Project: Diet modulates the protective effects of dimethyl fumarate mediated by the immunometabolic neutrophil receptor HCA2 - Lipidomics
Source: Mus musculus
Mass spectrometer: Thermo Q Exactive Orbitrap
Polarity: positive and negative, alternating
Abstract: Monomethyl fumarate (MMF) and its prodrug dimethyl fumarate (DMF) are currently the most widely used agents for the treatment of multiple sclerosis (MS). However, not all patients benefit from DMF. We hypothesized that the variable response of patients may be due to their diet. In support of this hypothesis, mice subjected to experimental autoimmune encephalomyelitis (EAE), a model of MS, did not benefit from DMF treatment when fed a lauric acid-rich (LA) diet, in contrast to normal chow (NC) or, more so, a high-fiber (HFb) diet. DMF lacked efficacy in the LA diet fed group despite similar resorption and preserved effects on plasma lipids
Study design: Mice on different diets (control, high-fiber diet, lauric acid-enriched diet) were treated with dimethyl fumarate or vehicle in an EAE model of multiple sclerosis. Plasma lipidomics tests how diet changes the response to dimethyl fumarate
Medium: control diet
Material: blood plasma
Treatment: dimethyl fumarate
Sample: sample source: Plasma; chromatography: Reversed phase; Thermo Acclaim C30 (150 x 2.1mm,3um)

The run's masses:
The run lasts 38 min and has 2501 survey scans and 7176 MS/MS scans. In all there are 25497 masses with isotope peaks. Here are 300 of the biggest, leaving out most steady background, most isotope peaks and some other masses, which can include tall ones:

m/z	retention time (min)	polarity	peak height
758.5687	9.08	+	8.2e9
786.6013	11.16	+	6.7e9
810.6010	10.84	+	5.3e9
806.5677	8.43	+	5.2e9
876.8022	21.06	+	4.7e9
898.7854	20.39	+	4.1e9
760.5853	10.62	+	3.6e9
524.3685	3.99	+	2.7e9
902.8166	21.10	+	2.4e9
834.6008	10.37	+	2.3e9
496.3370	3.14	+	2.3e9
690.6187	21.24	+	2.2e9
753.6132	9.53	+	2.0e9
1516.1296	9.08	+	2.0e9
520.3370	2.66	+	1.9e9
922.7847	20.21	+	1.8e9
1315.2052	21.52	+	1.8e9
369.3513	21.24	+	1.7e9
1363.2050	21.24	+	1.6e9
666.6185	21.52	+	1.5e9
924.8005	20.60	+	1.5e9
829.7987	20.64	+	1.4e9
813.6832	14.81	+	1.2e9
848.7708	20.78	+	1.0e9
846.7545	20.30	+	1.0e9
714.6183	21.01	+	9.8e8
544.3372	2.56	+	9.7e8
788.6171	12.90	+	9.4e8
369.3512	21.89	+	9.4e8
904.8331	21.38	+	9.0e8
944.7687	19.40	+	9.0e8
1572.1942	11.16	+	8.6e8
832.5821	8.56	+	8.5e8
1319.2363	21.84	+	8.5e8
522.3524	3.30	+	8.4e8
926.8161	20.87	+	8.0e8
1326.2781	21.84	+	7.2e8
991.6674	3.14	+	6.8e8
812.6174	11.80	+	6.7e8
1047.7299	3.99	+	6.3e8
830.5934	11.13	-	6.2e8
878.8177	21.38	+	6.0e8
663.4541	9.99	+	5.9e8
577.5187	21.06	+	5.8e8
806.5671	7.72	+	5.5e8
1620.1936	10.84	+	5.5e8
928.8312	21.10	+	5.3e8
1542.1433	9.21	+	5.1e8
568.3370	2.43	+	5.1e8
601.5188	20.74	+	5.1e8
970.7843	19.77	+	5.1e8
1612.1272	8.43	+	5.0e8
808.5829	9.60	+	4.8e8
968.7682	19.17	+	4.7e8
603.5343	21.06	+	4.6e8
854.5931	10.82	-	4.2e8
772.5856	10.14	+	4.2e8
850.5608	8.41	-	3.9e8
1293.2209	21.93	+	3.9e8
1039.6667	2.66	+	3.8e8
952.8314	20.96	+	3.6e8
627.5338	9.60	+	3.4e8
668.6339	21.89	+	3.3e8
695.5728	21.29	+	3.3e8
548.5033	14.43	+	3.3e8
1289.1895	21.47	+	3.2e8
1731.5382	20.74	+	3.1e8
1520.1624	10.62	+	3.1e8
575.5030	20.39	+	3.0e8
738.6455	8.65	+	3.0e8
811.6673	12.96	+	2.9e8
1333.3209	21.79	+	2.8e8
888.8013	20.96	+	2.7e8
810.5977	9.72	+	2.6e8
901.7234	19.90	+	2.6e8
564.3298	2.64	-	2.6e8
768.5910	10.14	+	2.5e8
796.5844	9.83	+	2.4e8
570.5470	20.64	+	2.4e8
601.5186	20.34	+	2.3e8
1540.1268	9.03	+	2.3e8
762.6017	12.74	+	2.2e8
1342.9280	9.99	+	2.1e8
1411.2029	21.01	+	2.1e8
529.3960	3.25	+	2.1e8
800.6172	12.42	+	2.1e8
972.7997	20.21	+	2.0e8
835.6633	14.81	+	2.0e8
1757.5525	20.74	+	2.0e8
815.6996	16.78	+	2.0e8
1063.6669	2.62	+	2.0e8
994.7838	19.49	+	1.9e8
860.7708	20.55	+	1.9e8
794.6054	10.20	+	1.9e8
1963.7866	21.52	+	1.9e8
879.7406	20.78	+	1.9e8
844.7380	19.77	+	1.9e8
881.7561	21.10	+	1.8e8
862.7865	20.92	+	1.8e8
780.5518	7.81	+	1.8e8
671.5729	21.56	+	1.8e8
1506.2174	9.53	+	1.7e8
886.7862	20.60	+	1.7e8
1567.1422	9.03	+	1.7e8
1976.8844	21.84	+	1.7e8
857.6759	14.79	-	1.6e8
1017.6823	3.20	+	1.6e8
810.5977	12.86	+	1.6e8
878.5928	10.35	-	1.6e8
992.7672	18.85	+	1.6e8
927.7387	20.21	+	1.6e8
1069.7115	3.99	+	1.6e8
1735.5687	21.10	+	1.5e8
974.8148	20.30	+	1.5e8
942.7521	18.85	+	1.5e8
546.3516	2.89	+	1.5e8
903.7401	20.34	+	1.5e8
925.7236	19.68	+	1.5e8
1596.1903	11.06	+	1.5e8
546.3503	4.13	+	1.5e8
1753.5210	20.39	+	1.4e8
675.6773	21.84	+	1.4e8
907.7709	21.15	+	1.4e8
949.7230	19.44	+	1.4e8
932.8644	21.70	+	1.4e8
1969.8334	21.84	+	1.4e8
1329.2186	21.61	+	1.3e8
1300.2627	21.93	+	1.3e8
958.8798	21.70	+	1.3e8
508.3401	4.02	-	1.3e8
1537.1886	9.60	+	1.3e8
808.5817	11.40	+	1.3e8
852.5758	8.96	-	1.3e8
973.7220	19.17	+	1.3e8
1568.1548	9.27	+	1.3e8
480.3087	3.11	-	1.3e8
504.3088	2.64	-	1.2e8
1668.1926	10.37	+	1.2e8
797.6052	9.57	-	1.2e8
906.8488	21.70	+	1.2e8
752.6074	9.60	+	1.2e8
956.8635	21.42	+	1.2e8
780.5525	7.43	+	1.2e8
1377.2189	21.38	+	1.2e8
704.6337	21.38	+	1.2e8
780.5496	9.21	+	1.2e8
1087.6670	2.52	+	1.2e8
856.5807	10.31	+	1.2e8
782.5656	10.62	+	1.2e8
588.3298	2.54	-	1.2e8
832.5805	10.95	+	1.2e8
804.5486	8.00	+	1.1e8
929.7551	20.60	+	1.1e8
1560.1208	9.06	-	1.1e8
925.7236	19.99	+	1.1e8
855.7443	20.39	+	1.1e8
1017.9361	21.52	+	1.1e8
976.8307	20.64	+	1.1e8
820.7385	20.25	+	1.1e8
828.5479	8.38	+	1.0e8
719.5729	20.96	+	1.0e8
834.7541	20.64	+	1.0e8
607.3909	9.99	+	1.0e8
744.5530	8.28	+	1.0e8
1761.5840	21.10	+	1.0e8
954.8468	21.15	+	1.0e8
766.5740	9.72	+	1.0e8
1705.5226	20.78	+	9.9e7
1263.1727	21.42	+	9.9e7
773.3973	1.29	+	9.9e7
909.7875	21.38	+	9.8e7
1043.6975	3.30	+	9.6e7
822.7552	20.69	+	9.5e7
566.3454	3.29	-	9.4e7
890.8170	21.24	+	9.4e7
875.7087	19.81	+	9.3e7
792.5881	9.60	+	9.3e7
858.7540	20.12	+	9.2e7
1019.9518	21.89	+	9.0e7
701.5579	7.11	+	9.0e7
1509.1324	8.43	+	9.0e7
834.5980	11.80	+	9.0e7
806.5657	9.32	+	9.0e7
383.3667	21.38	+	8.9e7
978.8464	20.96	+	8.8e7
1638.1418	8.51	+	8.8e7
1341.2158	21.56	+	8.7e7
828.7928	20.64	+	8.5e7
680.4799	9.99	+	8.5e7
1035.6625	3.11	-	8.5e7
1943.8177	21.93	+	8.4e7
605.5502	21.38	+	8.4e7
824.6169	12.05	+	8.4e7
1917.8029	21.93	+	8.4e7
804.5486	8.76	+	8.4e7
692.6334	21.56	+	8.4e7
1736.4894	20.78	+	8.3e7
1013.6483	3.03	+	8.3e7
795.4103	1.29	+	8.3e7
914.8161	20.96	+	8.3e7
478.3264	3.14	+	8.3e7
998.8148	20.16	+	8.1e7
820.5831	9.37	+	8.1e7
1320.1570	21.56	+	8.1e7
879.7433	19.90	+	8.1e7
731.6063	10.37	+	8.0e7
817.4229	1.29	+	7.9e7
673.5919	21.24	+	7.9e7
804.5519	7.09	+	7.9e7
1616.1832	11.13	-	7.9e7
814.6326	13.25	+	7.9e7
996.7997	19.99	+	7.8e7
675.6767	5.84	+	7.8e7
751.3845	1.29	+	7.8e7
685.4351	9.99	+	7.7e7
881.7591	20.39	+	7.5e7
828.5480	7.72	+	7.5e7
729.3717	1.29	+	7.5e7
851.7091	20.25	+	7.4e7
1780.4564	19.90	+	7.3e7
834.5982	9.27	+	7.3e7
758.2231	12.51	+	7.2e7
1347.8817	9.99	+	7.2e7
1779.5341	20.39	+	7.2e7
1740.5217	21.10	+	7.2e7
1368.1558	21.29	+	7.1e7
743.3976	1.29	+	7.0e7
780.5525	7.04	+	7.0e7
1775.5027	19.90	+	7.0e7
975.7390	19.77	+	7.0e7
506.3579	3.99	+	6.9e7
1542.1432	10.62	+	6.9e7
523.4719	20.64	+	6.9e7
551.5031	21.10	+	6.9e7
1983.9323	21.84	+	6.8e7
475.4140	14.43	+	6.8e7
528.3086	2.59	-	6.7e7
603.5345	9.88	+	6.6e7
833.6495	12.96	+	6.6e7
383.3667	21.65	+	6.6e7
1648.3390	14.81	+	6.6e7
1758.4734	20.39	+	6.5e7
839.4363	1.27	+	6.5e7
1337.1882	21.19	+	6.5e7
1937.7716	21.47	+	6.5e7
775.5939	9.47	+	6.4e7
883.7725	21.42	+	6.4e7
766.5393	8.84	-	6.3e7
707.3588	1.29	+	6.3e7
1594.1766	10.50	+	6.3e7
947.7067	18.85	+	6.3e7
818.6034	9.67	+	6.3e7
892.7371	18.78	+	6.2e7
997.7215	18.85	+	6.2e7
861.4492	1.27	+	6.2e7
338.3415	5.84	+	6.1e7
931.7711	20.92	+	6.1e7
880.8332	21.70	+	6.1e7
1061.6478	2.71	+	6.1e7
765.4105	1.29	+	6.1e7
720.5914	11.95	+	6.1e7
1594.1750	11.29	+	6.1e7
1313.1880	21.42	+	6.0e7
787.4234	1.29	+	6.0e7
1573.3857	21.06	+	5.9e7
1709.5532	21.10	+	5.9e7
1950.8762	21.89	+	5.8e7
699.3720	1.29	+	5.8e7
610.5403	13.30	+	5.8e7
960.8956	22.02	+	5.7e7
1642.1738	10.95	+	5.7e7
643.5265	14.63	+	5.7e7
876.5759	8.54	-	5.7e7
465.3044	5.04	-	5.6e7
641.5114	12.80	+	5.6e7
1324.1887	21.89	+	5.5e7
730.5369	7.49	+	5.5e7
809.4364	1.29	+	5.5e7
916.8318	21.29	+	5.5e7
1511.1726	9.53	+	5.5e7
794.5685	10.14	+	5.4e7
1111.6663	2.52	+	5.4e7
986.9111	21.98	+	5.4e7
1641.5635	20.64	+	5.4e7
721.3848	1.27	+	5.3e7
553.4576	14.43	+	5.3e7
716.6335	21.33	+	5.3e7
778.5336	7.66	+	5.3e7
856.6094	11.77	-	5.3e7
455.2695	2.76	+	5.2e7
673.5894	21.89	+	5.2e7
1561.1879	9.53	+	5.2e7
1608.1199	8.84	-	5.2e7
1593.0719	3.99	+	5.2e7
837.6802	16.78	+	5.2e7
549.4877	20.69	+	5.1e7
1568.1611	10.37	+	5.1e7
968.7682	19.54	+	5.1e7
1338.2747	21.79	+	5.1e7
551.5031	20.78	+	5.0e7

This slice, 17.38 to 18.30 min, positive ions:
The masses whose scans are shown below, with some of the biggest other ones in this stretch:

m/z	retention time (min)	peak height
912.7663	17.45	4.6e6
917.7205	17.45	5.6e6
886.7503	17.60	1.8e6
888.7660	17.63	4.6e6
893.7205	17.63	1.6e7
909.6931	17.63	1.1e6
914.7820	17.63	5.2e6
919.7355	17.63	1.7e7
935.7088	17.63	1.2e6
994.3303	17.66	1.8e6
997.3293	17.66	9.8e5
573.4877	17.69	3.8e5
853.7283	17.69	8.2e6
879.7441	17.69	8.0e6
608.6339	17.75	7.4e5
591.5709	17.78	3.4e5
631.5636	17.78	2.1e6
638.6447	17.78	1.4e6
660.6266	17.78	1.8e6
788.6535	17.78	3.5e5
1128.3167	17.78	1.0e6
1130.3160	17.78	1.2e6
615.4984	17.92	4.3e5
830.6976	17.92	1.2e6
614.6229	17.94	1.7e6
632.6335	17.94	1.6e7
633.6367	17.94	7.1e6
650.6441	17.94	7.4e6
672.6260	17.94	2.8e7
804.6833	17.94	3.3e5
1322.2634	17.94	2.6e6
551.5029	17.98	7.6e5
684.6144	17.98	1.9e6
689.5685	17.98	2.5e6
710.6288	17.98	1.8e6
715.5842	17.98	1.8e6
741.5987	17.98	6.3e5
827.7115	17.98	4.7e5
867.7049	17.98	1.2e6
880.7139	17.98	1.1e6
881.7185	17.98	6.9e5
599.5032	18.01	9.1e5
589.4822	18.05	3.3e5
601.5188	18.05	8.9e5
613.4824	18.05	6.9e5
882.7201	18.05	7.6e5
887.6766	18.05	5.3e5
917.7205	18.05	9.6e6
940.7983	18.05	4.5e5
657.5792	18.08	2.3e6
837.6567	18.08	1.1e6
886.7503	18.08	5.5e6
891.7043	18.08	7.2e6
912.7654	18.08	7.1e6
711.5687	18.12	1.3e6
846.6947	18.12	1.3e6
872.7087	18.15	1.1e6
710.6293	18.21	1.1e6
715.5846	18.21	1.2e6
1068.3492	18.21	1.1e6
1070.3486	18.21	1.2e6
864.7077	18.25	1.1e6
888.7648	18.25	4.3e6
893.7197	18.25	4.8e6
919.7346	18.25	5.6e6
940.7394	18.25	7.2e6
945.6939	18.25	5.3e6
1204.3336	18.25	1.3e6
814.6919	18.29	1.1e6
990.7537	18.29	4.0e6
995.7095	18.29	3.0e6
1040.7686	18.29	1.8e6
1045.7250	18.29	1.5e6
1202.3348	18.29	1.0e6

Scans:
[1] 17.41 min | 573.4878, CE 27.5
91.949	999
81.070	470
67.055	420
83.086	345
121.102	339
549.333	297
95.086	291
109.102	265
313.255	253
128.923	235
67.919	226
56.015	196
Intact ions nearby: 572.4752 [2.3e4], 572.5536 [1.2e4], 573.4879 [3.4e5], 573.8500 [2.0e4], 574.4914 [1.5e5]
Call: Ion formula probably C37H65O4+.
Assigned peaks: 313.255: C22H33O+ | 121.102: C9H13+ | 109.102: C8H13+ | 95.086: C7H11+ | 83.086: C6H11+ | 81.070: C6H9+ | 67.055: C5H7+

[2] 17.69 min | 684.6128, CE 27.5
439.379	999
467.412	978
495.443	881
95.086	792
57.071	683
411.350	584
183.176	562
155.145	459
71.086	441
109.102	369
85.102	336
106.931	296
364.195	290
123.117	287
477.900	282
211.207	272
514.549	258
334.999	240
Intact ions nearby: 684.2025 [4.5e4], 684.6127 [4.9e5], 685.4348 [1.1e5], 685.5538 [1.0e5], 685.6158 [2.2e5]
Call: The ion is C41H82NO6+. Class: Glycerolipids.
Assigned peaks: 495.443: C31H59O4+ | 467.412: C29H55O4+ | 439.379: C27H51O4+ | 411.350: C25H47O4+ | 211.207: C14H27O+ | 183.176: C12H23O+ | 155.145: C10H19O+ | 123.117: C9H15+ | 109.102: C8H13+ | 95.086: C7H11+ | 85.102: C6H13+ | 71.086: C5H11+ | 57.071: C4H9+

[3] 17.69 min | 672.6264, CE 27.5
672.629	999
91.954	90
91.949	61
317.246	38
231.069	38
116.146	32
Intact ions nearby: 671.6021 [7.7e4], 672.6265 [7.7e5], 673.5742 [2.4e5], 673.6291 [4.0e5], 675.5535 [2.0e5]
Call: Ion formula probably C42H83NNaO3+. This ion alone may not settle the call.

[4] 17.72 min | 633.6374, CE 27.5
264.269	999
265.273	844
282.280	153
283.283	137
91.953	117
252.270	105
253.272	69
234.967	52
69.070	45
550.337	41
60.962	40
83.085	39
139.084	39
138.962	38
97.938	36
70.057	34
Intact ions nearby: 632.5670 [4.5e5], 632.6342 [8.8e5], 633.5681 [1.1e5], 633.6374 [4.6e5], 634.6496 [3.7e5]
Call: Tentatively the lipid Cer 42:1;O2 (C42H83NO3, [M+H-H2O]+). The selected precursor is its M+1 isotope peak.

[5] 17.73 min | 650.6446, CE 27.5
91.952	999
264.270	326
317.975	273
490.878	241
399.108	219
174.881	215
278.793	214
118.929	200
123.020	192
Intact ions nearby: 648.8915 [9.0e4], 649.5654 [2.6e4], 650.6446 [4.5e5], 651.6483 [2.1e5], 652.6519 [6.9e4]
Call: Elutes with scan 3, and the two masses fit one molecule, C42H83NO3, as [M+Na]+ there and [M+H]+ here. The ion is then C42H84NO3+.

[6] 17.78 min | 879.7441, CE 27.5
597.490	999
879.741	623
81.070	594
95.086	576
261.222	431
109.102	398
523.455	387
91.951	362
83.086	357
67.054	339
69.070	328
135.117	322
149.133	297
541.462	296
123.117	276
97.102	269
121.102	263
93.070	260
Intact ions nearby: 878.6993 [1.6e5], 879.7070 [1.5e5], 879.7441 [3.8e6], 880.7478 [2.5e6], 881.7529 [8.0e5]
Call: Ion C57H99O6+, likely [M+H]+ of C57H98O6; structure open. Class: Glycerolipids.
Assigned peaks: 879.741: C57H99O6+ (precursor) | 597.490: C39H65O4+ | 541.462: C36H61O3+ | 523.455: C36H59O2+ | 261.222: C18H29O+ | 149.133: C11H17+ | 135.117: C10H15+ | 123.117: C9H15+ | 121.102: C9H13+ | 109.102: C8H13+ | 97.102: C7H13+ | 95.086: C7H11+ | 93.070: C7H9+ | 83.086: C6H11+ | 81.070: C6H9+ | 69.070: C5H9+ | 67.054: C5H7+

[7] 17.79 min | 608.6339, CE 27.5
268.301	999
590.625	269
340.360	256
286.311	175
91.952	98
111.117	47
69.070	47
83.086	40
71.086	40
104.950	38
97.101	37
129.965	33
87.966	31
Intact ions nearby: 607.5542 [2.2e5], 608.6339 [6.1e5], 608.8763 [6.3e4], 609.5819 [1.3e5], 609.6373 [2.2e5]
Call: Ion C40H82NO2+, likely [M+H]+ of C40H81NO2; structure open.
Assigned peaks: 590.625: C40H80NO+ (H2O lost) | 340.360: C22H46NO+ | 286.311: C18H40NO+ | 268.301: C18H38N+ | 111.117: C8H15+ | 83.086: C6H11+ | 69.070: C5H9+

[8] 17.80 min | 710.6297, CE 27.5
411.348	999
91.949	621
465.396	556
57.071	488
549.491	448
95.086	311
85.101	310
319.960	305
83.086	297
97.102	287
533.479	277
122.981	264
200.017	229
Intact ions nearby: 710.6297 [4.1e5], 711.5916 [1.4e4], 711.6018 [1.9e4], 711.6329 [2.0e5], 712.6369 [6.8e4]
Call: The ion is C43H84NO6+. Class: Glycerolipids.
Assigned peaks: 549.491: C35H65O4+ | 533.479: C31H65O6+ | 465.396: C29H53O4+ | 411.348: C25H47O4+ | 97.102: C7H13+ | 95.086: C7H11+ | 85.101: C6H13+ | 83.086: C6H11+ | 57.071: C4H9+

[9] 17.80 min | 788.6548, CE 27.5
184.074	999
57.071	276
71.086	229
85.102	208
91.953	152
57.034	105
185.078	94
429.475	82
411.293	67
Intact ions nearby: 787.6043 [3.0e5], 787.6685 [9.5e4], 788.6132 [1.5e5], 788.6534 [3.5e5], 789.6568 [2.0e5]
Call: ether phosphatidylcholine; PC O-37:1; C45H90NO7P; [M+H]+.
Assigned peaks: 411.293: C27H39O3+ | 184.074: C5H15NO4P+ | 85.102: C6H13+ | 71.086: C5H11+ | 57.071: C4H9+ | 57.034: C3H5O+

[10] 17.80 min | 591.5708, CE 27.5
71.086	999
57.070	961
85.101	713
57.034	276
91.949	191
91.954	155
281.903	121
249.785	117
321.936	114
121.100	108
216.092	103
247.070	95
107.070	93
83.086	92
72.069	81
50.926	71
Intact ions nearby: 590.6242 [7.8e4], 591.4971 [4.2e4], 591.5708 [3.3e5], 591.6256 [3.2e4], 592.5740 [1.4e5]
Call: Tentative formulas, best first: C39H75O3+ 0.82. If right, neutral C39H74O3, [M+H]+. Assuming C39H75O3+: peaks explained: 121.100 C9H13+, 107.070 C4H11O3+, 85.101 C6H13+, 83.086 C6H11+, 71.086 C5H11+, 57.070 C4H9+, 57.034 C3H5O+.

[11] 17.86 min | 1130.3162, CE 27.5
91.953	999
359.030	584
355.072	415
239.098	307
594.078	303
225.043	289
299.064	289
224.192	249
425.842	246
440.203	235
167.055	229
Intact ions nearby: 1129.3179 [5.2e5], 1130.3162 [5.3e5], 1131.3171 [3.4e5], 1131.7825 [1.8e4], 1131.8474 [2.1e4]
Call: Reads as siloxane background ion. This scan alone may not settle the call.

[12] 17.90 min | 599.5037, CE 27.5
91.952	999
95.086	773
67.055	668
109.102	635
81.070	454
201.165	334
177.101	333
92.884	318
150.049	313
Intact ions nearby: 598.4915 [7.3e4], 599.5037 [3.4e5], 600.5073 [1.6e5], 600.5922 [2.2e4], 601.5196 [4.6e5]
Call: Ion formula probably C39H67O4+.
Assigned peaks: 201.165: C15H21+ | 109.102: C8H13+ | 95.086: C7H11+ | 81.070: C6H9+ | 67.055: C5H7+

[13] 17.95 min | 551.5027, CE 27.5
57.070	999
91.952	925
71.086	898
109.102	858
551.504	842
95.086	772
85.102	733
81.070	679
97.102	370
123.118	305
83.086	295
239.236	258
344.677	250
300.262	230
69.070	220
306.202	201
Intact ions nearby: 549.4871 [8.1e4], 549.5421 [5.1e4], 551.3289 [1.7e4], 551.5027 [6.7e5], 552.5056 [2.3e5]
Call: The ion is C35H67O4+.
Assigned peaks: 551.504: C35H67O4+ (precursor) | 239.236: C16H31O+ | 123.118: C9H15+ | 109.102: C8H13+ | 97.102: C7H13+ | 95.086: C7H11+ | 85.102: C6H13+ | 83.086: C6H11+ | 81.070: C6H9+ | 71.086: C5H11+ | 69.070: C5H9+ | 57.070: C4H9+

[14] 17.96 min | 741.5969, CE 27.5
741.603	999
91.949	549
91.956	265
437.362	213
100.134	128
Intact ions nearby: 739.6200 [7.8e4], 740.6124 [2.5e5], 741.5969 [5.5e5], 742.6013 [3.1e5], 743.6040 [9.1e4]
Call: The ion is C45H82NaO6+. This scan alone may not settle the call.

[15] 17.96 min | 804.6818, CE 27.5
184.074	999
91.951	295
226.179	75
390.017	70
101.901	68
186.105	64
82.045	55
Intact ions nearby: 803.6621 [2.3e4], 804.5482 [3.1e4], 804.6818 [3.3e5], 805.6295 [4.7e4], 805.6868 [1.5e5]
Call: ether phosphatidylcholine; PC O-38:0; C46H94NO7P; [M+H]+.
Assigned peaks: 226.179: C13H24NO2+ | 184.074: C5H15NO4P+

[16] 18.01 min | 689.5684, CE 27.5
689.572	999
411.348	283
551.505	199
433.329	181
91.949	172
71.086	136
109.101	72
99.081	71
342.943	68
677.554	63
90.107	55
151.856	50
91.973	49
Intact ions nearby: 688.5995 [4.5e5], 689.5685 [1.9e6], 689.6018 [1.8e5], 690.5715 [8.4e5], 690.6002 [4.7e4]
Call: Ion C41H78NaO6+, likely [M+Na]+ of C41H78O6; structure open.
Assigned peaks: 689.572: C41H78NaO6+ (precursor) | 433.329: C25H46NaO4+ | 109.101: C8H13+ | 99.081: C6H11O+ | 71.086: C5H11+

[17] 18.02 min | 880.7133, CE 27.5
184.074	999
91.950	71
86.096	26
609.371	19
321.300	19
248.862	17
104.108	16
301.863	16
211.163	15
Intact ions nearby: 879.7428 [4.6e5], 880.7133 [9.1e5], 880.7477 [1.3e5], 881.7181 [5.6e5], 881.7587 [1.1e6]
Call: Level 3: PC O-44:4 | C52H98NO7P | [M+H]+.
Assigned peaks: 184.074: C5H15NO4P+

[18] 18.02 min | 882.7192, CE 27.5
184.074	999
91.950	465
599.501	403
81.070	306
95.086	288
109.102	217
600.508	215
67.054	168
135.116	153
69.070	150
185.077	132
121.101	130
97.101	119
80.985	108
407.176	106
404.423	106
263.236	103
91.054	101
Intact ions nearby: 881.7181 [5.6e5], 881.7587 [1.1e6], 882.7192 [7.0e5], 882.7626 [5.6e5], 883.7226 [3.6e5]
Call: Likely the lipid PC O-44:4 (C52H98NO7P, [M+H]+). The selected precursor is its M+2 isotope peak.

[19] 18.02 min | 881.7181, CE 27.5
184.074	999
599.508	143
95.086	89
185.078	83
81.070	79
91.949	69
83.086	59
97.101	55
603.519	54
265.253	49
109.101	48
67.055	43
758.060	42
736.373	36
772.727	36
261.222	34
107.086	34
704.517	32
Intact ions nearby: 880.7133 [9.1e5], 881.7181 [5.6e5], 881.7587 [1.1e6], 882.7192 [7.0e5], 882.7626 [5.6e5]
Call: Tentatively the lipid PC O-44:4 (C52H98NO7P, [M+H]+). The selected precursor is its M+1 isotope peak. The spectrum may be mixed.

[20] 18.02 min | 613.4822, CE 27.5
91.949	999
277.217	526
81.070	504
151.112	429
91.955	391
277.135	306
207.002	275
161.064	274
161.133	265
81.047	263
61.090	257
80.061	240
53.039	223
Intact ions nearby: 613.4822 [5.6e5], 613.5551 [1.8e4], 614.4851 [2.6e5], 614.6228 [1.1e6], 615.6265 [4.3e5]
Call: Ion formula probably C39H65O5+. This spectrum alone may not be enough to confirm it. Much of the strong signal is not assigned to this ion.

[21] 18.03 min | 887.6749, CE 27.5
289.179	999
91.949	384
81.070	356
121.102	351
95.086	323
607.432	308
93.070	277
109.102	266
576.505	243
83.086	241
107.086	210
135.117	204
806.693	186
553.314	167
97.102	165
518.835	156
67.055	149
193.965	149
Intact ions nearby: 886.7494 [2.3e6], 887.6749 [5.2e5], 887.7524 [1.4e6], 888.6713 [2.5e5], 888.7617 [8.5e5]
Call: Small ions: 121.102 C9H13+, 109.102 C8H13+, 107.086 C8H11+, 97.102 C7H13+, 95.086 C7H11+, 93.070 C7H9+, 83.086 C6H11+, 81.070 C6H9+, 67.055 C5H7+. The spectrum may be mixed.

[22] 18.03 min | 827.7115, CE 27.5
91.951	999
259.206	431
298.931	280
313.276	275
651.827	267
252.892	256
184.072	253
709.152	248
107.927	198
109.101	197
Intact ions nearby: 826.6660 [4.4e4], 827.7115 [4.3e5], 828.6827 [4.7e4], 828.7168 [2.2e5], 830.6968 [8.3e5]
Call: Ion formula probably C53H95O6+. Much of the strong signal is not assigned to this ion.

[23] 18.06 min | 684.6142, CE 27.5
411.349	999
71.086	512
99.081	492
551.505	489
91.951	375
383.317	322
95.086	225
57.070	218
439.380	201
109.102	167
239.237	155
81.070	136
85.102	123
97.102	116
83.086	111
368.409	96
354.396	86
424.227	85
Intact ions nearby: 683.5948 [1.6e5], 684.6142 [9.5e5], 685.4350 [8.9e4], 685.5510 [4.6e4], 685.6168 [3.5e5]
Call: Elutes with scan 16, and the two masses fit one molecule, C41H78O6, as [M+Na]+ there and [M+NH4]+ here. Level 3: TG 38:0 | C41H78O6 | [M+NH4]+.
Assigned peaks: 551.505: C35H67O4+ | 439.380: C27H51O4+ | 411.349: C25H47O4+ | 383.317: C23H43O4+ | 239.237: C16H31O+ | 109.102: C8H13+ | 99.081: C6H11O+ | 97.102: C7H13+ | 95.086: C7H11+ | 85.102: C6H13+ | 83.086: C6H11+ | 81.070: C6H9+ | 71.086: C5H11+ | 57.070: C4H9+

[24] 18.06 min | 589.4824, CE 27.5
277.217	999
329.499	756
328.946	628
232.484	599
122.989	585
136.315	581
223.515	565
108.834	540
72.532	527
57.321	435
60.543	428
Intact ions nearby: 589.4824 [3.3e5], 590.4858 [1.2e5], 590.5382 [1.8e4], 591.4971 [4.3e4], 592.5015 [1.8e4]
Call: Ion formula probably C37H65O5+.

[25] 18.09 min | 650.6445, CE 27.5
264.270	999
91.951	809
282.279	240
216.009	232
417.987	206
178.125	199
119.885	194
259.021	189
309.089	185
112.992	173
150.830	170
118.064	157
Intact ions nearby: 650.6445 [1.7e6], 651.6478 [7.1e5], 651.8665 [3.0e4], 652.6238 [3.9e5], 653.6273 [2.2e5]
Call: This mass peaks at the same time as that of scan 3, and the two masses fit one molecule, C42H83NO3, as [M+Na]+ there and [M+H]+ here. Fragments are those of a ceramide. Mass fits Cer 18:1;O2/24:0, C42H83NO3, as [M+H]+.
Assigned peaks: 282.279: C18H36NO+ | 264.270: C18H34N+

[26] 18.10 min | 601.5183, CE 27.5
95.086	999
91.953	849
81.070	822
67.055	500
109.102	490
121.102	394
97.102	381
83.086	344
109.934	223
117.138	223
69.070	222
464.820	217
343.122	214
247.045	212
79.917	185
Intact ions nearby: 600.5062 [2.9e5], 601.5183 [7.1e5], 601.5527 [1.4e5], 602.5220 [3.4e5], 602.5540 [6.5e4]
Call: Small ions: 121.102 C9H13+, 117.138 C6H17N2+, 109.102 C8H13+, 97.102 C7H13+, 95.086 C7H11+, 83.086 C6H11+, 81.070 C6H9+, 69.070 C5H9+, 67.055 C5H7+.

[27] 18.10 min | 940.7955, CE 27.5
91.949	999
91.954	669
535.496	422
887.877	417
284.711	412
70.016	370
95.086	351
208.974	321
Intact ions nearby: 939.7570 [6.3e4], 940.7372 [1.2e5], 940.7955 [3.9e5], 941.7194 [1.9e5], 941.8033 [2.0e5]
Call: Ion formula probably C59H106NO7+. Much of the strong signal is not assigned to this ion.

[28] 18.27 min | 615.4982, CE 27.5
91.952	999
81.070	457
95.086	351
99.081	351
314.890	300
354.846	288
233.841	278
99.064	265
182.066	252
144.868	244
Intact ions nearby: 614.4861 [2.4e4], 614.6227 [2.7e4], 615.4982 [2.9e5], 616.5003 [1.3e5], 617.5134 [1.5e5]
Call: Small ions: 95.086 C7H11+, 81.070 C6H9+.

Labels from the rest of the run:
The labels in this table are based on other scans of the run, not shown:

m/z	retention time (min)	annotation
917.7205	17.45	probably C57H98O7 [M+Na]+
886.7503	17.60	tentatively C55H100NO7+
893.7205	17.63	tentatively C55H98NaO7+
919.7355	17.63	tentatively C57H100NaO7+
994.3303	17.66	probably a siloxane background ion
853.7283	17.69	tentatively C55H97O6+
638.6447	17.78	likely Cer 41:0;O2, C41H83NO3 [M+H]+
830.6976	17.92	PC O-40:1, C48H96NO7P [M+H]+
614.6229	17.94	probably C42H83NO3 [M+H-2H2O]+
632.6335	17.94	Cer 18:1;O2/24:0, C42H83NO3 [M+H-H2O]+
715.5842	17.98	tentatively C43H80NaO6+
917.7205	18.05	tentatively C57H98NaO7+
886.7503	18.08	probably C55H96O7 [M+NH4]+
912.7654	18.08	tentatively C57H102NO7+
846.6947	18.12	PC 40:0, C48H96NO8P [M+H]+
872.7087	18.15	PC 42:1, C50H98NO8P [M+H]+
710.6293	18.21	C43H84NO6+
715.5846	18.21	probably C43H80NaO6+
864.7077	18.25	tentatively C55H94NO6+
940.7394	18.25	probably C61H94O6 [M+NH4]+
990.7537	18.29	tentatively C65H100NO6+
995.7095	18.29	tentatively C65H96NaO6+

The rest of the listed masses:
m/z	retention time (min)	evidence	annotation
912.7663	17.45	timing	probably [M+NH4]+ of the molecule that gives 917.7205 (C57H98O7)
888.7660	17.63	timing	probably [M+NH4]+ of the molecule that gives 893.7205 (tentatively C55H98O7)
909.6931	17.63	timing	probably [M+K]+ of the molecule that gives 893.7205 (tentatively C55H98O7)
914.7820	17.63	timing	probably [M+NH4]+ of the molecule that gives 919.7355 (tentatively C57H100O7)
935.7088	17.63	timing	probably [M+K]+ of the molecule that gives 919.7355 (tentatively C57H100O7)
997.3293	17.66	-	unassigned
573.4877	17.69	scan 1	tentatively C37H65O4+
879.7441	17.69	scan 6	probably C57H98O6 [M+H]+
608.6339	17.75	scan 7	probably C40H81NO2 [M+H]+
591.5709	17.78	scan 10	unassigned
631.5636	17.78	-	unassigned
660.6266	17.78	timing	probably [M+Na]+ of the molecule that gives 638.6447 (likely Cer 41:0;O2)
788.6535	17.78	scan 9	PC O-37:1, C45H90NO7P [M+H]+
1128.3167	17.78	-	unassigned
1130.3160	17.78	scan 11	probably a siloxane background ion
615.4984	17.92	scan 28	unassigned
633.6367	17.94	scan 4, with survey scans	probably an isotope peak of 632.6335
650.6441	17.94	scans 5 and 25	Cer 18:1;O2/24:0, C42H83NO3 [M+H]+
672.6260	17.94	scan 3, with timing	probably [M+Na]+ of the molecule that gives 650.6441 (Cer 18:1;O2/24:0)
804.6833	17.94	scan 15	PC O-38:0, C46H94NO7P [M+H]+
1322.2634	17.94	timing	probably [2M+Na]+ of the molecule that gives 650.6441 (Cer 18:1;O2/24:0)
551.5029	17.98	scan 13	C35H67O4+
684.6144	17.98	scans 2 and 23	TG 38:0, C41H78O6 [M+NH4]+
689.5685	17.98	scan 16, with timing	probably [M+Na]+ of the molecule that gives 684.6144 (TG 38:0)
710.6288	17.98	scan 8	C43H84NO6+
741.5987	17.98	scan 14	probably C45H82NaO6+
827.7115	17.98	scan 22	tentatively C53H95O6+ (the spectrum may be mixed)
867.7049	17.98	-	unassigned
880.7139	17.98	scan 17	PC O-44:4, C52H98NO7P [M+H]+
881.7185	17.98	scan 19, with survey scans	probably an isotope peak of 880.7139
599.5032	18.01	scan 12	tentatively C39H67O4+
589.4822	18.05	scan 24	tentatively C37H65O5+
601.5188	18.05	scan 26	unassigned
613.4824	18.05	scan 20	tentatively C39H65O5+ (the spectrum may be mixed)
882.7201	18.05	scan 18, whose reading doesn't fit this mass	unassigned
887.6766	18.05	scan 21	unassigned
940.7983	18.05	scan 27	tentatively C59H106NO7+ (the spectrum may be mixed)
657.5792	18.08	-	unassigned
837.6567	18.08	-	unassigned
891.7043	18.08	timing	probably [M+Na]+ of the molecule that gives 886.7503 (C55H96O7)
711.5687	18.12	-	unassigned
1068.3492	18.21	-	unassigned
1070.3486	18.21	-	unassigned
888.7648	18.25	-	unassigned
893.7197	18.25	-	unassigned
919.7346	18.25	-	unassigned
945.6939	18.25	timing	probably [M+Na]+ of the molecule that gives 940.7394 (C61H94O6)
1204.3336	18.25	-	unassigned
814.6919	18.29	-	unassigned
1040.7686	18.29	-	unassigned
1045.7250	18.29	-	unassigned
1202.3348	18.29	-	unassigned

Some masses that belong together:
- At 17.45 min, 2 masses probably come from one molecule, C57H98O7: 917.7205 [M+Na]+ and 912.7663 [M+NH4]+.
- At 17.63 min, 3 masses probably come from one molecule, C57H100O7: 919.7355 [M+Na]+, 914.7820 [M+NH4]+ and 935.7088 [M+K]+.
- At 17.63 min, 3 masses probably come from one molecule, C55H98O7: 893.7205 [M+Na]+, 888.7660 [M+NH4]+ and 909.6931 [M+K]+.
- At 17.78 min, 2 masses probably come from one molecule, likely Cer 41:0;O2 (C41H83NO3): 638.6447 [M+H]+ and 660.6266 [M+Na]+.
- At 17.94 min, 3 masses probably come from one molecule, Cer 18:1;O2/24:0 (C42H83NO3): 650.6441 [M+H]+, 672.6260 [M+Na]+ and 1322.2634 [2M+Na]+.
- At 17.98 min, 2 masses probably come from one molecule, TG 38:0 (C41H78O6): 684.6144 [M+NH4]+ and 689.5685 [M+Na]+.
- At 18.08 min, 2 masses probably come from one molecule, C55H96O7: 886.7503 [M+NH4]+ and 891.7043 [M+Na]+.
- At 18.25 min, 2 masses probably come from one molecule, C61H94O6: 940.7394 [M+NH4]+ and 945.6939 [M+Na]+.